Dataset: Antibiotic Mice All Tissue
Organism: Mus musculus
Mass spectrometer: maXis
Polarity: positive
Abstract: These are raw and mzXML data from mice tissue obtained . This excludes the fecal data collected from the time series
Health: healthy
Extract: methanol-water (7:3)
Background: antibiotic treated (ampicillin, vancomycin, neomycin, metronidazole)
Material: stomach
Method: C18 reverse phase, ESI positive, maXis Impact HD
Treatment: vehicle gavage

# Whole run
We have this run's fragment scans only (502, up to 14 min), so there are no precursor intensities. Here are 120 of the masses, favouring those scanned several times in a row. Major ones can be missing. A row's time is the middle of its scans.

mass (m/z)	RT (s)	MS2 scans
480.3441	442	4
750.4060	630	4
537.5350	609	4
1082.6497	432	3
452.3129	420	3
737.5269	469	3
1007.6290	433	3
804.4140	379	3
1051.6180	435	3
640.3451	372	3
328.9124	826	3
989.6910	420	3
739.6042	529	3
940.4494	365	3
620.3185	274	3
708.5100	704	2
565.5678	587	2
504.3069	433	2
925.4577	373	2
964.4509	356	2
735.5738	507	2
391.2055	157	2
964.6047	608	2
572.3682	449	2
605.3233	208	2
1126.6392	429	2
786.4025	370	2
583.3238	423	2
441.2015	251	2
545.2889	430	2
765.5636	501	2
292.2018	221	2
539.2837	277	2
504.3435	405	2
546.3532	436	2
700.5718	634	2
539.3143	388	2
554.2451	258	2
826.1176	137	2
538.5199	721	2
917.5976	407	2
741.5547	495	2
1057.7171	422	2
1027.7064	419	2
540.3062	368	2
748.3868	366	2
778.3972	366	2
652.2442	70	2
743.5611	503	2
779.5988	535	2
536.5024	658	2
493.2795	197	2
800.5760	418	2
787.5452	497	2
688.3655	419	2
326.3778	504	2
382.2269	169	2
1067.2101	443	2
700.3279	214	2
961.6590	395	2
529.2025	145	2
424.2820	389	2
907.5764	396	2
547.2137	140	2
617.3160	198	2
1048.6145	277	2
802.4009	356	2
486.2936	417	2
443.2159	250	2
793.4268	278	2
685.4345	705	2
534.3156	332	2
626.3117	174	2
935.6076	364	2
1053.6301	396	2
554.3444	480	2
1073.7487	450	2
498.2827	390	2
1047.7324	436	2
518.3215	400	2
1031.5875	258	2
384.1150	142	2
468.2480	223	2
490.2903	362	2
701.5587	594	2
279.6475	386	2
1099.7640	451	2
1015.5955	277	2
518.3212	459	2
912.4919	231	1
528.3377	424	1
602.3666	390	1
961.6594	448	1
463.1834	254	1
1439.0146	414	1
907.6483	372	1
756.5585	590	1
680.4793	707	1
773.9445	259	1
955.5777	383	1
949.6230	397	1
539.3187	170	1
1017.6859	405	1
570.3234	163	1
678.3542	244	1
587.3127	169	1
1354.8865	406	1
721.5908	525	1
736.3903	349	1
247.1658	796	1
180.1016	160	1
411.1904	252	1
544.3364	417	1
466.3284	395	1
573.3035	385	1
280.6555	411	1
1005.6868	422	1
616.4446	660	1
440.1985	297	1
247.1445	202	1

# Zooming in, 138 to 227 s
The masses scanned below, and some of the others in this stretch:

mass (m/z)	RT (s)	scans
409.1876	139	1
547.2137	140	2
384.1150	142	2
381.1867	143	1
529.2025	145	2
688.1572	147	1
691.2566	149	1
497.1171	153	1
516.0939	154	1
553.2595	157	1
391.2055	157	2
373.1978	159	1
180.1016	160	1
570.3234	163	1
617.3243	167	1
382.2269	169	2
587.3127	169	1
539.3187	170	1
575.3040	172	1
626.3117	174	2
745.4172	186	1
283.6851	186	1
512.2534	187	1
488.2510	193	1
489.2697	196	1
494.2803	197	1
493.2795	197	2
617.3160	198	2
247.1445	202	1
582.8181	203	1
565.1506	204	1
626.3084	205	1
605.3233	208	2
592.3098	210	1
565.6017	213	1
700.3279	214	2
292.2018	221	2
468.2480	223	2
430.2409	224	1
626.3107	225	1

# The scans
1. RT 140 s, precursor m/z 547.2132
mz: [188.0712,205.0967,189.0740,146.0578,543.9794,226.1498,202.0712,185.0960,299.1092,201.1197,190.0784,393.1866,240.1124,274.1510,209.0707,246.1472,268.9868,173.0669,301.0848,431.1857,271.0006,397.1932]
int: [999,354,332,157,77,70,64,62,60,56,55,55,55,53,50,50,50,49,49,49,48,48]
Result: Best ion formula, uncertain: C23H35N2O13+. Another ion of the same compound would help confirm this.

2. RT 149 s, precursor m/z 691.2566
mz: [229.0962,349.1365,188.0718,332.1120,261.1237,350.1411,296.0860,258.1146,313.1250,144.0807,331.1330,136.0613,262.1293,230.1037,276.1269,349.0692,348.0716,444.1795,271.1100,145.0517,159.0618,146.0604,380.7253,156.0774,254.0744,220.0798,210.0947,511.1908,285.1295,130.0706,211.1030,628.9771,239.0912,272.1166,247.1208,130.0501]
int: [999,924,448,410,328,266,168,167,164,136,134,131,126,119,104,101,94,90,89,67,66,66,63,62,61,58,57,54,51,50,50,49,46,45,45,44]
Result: C29H43N2O17+; most likely C29H42N2O17 as [M+H]+. No structure assigned. This scan alone may not settle the call.
Peak assignments:
  130.0501 C5H8NO3+
  144.0807 C10H10N+
  146.0604 C9H8NO+
  229.0962 C13H13N2O2+
  230.1037 C13H14N2O2+•
  239.0912 C12H15O5+
  258.1146 C18H14N2+•
  271.1100 C20H15O+
  285.1295 C9H21N2O8+
  332.1120 C17H18NO6+
  348.0716 C16H14NO8+
  349.0692 C20H13O6+
  349.1365 C14H23NO9+•
  511.1908 C23H31N2O11+

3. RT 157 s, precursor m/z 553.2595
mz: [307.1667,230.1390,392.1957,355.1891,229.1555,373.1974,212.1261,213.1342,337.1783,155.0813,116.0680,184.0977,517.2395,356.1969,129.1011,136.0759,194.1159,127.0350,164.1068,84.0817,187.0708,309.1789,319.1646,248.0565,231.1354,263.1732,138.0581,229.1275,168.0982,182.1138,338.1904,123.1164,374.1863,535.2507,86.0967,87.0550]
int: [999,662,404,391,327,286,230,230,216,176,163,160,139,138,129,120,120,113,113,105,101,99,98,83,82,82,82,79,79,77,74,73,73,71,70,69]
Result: Precursor loses C12H20O10 to 229.1555. By mass alone: 164.1068 C10H14NO+, 155.0813 C7H11N2O2+, 136.0759 C8H10NO+, 123.1164 C9H15+, 87.0550 C3H7N2O+, 86.0967 C5H12N+. No formula scored well. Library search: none.

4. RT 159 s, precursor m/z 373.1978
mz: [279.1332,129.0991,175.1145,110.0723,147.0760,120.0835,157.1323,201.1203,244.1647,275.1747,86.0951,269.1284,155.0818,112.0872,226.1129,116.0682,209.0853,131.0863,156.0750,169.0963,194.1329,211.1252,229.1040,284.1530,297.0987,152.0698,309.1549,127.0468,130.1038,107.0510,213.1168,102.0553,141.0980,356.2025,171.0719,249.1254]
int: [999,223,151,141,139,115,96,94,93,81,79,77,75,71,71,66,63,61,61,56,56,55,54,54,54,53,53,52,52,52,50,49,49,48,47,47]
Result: Best ion formula, uncertain: C20H30NaO5+.

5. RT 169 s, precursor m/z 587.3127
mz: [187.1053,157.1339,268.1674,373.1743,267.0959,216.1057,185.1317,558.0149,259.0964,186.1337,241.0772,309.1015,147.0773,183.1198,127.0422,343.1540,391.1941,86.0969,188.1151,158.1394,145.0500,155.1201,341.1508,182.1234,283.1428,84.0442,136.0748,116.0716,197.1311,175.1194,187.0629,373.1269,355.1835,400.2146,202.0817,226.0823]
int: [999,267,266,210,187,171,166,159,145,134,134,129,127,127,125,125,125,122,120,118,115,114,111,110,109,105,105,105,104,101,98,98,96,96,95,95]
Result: By mass alone: 84.0442 C4H6NO+. No formula scored well. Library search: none.

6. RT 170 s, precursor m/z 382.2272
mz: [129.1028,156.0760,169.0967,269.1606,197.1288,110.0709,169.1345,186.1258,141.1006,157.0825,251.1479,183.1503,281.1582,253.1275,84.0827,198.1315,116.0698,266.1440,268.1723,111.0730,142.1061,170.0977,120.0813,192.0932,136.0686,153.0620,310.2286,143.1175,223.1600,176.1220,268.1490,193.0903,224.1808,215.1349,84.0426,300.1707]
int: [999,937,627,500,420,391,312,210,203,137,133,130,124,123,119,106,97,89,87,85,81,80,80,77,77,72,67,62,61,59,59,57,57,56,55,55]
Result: By mass alone: 169.0967 C8H13N2O2+, 156.0760 C6H10N3O2+, 143.1175 C7H15N2O+, 116.0698 C5H10NO2+, 110.0709 C5H8N3+. Often a marker: 110.0709 (histidine immonium); isomers are possible. No formula scored well. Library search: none.

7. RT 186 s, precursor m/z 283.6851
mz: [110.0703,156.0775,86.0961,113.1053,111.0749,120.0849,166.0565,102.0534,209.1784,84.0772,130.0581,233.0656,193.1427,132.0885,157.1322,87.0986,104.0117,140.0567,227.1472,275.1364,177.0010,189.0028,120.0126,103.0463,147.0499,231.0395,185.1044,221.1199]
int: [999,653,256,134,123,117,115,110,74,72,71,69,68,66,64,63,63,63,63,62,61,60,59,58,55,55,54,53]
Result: No formula scored well. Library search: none.

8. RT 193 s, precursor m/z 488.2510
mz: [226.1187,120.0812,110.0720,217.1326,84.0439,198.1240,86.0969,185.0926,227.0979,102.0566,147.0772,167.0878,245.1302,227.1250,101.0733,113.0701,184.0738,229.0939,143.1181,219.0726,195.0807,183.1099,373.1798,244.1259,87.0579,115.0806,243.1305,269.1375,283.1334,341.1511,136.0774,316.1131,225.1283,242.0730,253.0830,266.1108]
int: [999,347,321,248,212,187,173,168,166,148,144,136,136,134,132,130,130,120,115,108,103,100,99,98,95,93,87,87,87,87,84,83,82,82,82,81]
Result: By mass alone: 143.1181 C7H15N2O+, 113.0701 C5H9N2O+, 84.0439 C4H6NO+. Often a marker: 84.0439 (glutamate or glutamine fragment); isomers are possible. No formula scored well. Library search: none.

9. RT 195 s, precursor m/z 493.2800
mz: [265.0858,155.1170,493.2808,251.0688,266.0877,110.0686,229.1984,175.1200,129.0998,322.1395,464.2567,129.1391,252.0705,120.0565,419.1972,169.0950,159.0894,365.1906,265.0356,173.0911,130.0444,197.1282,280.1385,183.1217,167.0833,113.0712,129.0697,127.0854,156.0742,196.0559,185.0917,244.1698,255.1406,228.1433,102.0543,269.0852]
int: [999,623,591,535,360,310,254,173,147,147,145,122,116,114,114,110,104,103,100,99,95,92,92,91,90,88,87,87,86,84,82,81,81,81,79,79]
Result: C28H37N4O4+; most likely C28H36N4O4 as [M+H]+. No structure assigned. This scan alone may not settle the call.
Peak assignments:
  102.0543 C4H8NO2+
  113.0712 C5H9N2O+
  120.0565 C8H8O+•
  127.0854 C6H11N2O+
  129.0697 C10H9+
  129.1391 C7H17N2+
  155.1170 C8H15N2O+
  173.0911 C7H13N2O3+
  185.0917 C8H13N2O3+
  197.1282 C10H17N2O2+
  244.1698 C16H22NO+
  251.0688 C16H11O3+
  265.0858 C17H13O3+
  493.2808 precursor
Possible structures for C28H36N4O4 [M+H]+ (probability):
  O=C1C2c3cc(ccc3OC2c2ccc(O)cc2)C2CC(O)=NCCCN1CCCCNCCCN2: 0.22
  O=C1CC2NCCCNCCCCN(CCCN1)C(=O)C=Cc1ccc(O)c(c1)Oc1ccc2cc1: 0.12
  O=C1CC2NCCCNCCCCN(CCCN1)C(=O)C1c3c(cccc32)OC1c1ccc(O)cc1: 0.12
  other: 0.54

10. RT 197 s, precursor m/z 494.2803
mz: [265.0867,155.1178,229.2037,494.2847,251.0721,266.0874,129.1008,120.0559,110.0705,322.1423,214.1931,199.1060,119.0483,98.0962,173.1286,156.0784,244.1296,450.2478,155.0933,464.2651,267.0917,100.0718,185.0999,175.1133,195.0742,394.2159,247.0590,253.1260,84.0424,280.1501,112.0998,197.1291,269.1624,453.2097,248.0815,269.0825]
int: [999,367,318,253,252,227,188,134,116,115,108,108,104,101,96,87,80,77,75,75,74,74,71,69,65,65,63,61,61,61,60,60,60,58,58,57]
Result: By mass alone: 155.1178 C8H15N2O+, 110.0705 C5H8N3+, 98.0962 C6H12N+. No formula scored well. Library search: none.

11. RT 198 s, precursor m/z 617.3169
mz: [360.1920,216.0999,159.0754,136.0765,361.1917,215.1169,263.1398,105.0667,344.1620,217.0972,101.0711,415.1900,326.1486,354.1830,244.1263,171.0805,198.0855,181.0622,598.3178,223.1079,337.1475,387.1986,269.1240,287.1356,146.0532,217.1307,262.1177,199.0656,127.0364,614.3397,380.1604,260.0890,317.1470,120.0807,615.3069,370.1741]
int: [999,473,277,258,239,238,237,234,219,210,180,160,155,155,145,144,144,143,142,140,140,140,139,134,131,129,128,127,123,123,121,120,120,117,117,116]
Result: Best ion formula, uncertain: C31H45N4O9+. Another ion of the same compound would help confirm this.
Peak assignments:
  101.0711 C4H9N2O+
  120.0807 C8H10N+
  127.0364 C4H5N3O2+•
  159.0754 C6H11N2O3+
  171.0805 C12H11O+
  181.0622 C11H7N3+•
  215.1169 C13H15N2O+
  216.0999 C11H12N4O+•
  217.0972 C12H13N2O2+
  223.1079 C11H15N2O3+
  262.1177 C13H16N3O3+
  263.1398 C17H17N3+•
  269.1240 C11H17N4O4+
  287.1356 C13H21NO6+•
  317.1470 C14H23NO7+•
  326.1486 C18H20N3O3+
  337.1475 C14H25O9+
  344.1620 C20H24O5+•
  354.1830 C22H26O4+•
  361.1917 C11H29N4O9+
  370.1741 C20H24N3O4+
  380.1604 C21H22N3O4+

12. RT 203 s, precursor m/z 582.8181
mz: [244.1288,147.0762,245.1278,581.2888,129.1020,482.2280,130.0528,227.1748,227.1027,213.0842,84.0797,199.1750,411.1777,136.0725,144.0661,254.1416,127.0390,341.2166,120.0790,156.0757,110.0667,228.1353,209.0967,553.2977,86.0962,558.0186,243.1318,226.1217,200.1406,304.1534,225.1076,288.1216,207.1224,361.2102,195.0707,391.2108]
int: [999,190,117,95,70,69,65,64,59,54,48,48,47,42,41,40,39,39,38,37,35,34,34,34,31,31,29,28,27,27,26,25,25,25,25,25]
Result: By mass alone: 147.0762 C5H11N2O3+, 129.1020 C6H13N2O+. No formula scored well. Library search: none.

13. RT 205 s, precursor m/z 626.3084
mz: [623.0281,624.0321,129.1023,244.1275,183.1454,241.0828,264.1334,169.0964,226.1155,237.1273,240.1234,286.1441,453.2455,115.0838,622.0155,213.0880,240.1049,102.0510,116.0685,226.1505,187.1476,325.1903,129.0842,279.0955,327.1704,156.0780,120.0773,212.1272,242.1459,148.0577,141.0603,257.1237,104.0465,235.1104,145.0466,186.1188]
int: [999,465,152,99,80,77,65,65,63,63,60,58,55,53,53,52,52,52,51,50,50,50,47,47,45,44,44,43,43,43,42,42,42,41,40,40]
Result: By mass alone: 169.0964 C8H13N2O2+, 129.1023 C6H13N2O+. No formula scored well. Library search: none.

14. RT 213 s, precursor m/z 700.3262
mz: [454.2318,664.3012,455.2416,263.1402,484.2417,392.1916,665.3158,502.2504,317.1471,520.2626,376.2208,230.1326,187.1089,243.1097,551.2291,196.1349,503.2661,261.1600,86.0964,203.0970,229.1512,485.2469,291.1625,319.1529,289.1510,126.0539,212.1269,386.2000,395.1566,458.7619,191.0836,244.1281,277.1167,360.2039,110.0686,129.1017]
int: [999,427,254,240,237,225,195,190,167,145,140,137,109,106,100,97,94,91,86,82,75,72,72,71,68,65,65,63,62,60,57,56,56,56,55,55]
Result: Precursor loses C6H12O6 to 520.2626, C12H20O10 to 376.2208. By mass alone: 129.1017 C6H13N2O+, 86.0964 C5H12N+. No formula scored well. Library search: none.

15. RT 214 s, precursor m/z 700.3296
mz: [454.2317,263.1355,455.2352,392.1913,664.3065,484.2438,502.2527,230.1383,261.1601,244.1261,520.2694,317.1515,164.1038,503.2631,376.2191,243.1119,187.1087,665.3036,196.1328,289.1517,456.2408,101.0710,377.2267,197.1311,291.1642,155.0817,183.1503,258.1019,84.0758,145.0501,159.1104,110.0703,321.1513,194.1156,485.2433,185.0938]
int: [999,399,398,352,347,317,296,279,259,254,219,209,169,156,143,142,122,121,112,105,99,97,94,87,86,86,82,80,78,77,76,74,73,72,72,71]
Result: Precursor loses 2 H2O to 664.3065. By mass alone: 110.0703 C5H8N3+, 101.0710 C4H9N2O+. No formula scored well. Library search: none.

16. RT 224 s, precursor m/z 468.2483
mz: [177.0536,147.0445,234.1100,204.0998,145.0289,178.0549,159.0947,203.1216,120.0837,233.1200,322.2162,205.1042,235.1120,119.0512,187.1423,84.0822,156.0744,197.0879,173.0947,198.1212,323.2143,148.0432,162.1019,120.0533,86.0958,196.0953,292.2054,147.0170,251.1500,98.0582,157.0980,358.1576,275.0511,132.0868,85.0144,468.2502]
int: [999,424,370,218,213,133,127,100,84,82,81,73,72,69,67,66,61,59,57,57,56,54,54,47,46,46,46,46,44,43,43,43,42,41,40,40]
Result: C26H34N3O5+; most likely C26H33N3O5 as [M+H]+. No structure assigned. This scan alone may not settle the call.
Peak assignments:
  86.0958 C5H12N+
  145.0289 C9H5O2+
  147.0445 C9H7O2+
  162.1019 C9H12N3+
  173.0947 C12H13O+
  177.0536 C10H9O3+
  196.0953 C10H14NO3+
  292.2054 C21H26N+
  322.2162 C22H28NO+
  468.2502 precursor
Possible structures for C26H33N3O5 [M+H]+ (probability):
  COc1cc(C=CC(=O)NCCCNCCCCNC(=O)C=Cc2ccc(O)cc2)ccc1O: 0.06
  COc1cc(C=CC(=O)NCCCCNCCCNC(=O)C=Cc2ccc(O)cc2)ccc1O: 0.06
  COc1cc(C=CC(=O)N(CCCN)CCCCNC(=O)C=Cc2ccc(O)cc2)ccc1O: 0.03
  other: 0.85

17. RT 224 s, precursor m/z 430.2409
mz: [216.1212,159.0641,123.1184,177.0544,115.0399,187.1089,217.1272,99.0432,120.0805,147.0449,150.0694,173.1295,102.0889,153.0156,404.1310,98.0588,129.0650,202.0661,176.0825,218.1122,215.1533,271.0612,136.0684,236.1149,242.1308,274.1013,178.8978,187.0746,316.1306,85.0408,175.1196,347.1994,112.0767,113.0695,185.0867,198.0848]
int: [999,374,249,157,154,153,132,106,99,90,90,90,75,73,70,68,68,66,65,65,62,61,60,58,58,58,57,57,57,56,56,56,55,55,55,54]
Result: Best ion formula, uncertain: C21H36NO8+. This scan alone may not settle the call.

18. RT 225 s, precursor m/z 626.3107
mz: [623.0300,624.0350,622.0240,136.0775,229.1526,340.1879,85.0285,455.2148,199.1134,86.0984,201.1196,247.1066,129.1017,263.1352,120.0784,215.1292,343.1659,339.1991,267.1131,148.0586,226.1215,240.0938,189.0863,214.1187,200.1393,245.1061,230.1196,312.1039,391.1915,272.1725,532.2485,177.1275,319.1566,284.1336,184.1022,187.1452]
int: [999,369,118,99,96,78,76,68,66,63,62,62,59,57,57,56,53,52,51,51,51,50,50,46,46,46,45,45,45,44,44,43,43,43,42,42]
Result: Best ion formula, uncertain: C29H45N4O11+. The selected precursor is its M+1 isotope peak.

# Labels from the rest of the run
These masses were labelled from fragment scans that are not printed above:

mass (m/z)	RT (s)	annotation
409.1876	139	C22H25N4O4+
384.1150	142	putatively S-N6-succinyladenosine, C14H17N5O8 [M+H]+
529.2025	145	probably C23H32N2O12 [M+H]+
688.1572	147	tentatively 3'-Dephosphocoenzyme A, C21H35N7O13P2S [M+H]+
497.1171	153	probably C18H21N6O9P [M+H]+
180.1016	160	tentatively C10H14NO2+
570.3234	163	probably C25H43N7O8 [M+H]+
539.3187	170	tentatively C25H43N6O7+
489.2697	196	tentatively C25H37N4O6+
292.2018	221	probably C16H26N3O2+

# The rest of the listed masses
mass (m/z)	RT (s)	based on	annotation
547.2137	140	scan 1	tentatively C23H35N2O13+
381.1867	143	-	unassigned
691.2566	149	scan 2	probably C29H42N2O17 [M+H]+
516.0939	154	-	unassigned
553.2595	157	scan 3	unassigned
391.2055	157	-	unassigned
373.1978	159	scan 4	tentatively C20H30NaO5+
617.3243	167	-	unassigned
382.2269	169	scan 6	unassigned
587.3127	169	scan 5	unassigned
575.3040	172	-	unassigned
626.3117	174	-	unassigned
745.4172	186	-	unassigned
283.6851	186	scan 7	unassigned
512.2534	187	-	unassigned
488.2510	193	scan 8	unassigned
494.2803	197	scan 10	unassigned
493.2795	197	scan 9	probably C28H36N4O4 [M+H]+
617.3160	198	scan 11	tentatively C31H45N4O9+
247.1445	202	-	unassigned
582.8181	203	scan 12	unassigned
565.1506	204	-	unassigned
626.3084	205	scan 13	unassigned
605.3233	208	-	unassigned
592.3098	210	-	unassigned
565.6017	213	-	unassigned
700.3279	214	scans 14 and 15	unassigned
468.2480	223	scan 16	probably C26H33N3O5 [M+H]+
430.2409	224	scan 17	tentatively C21H36NO8+
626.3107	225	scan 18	perhaps an isotope peak of C29H45N4O11+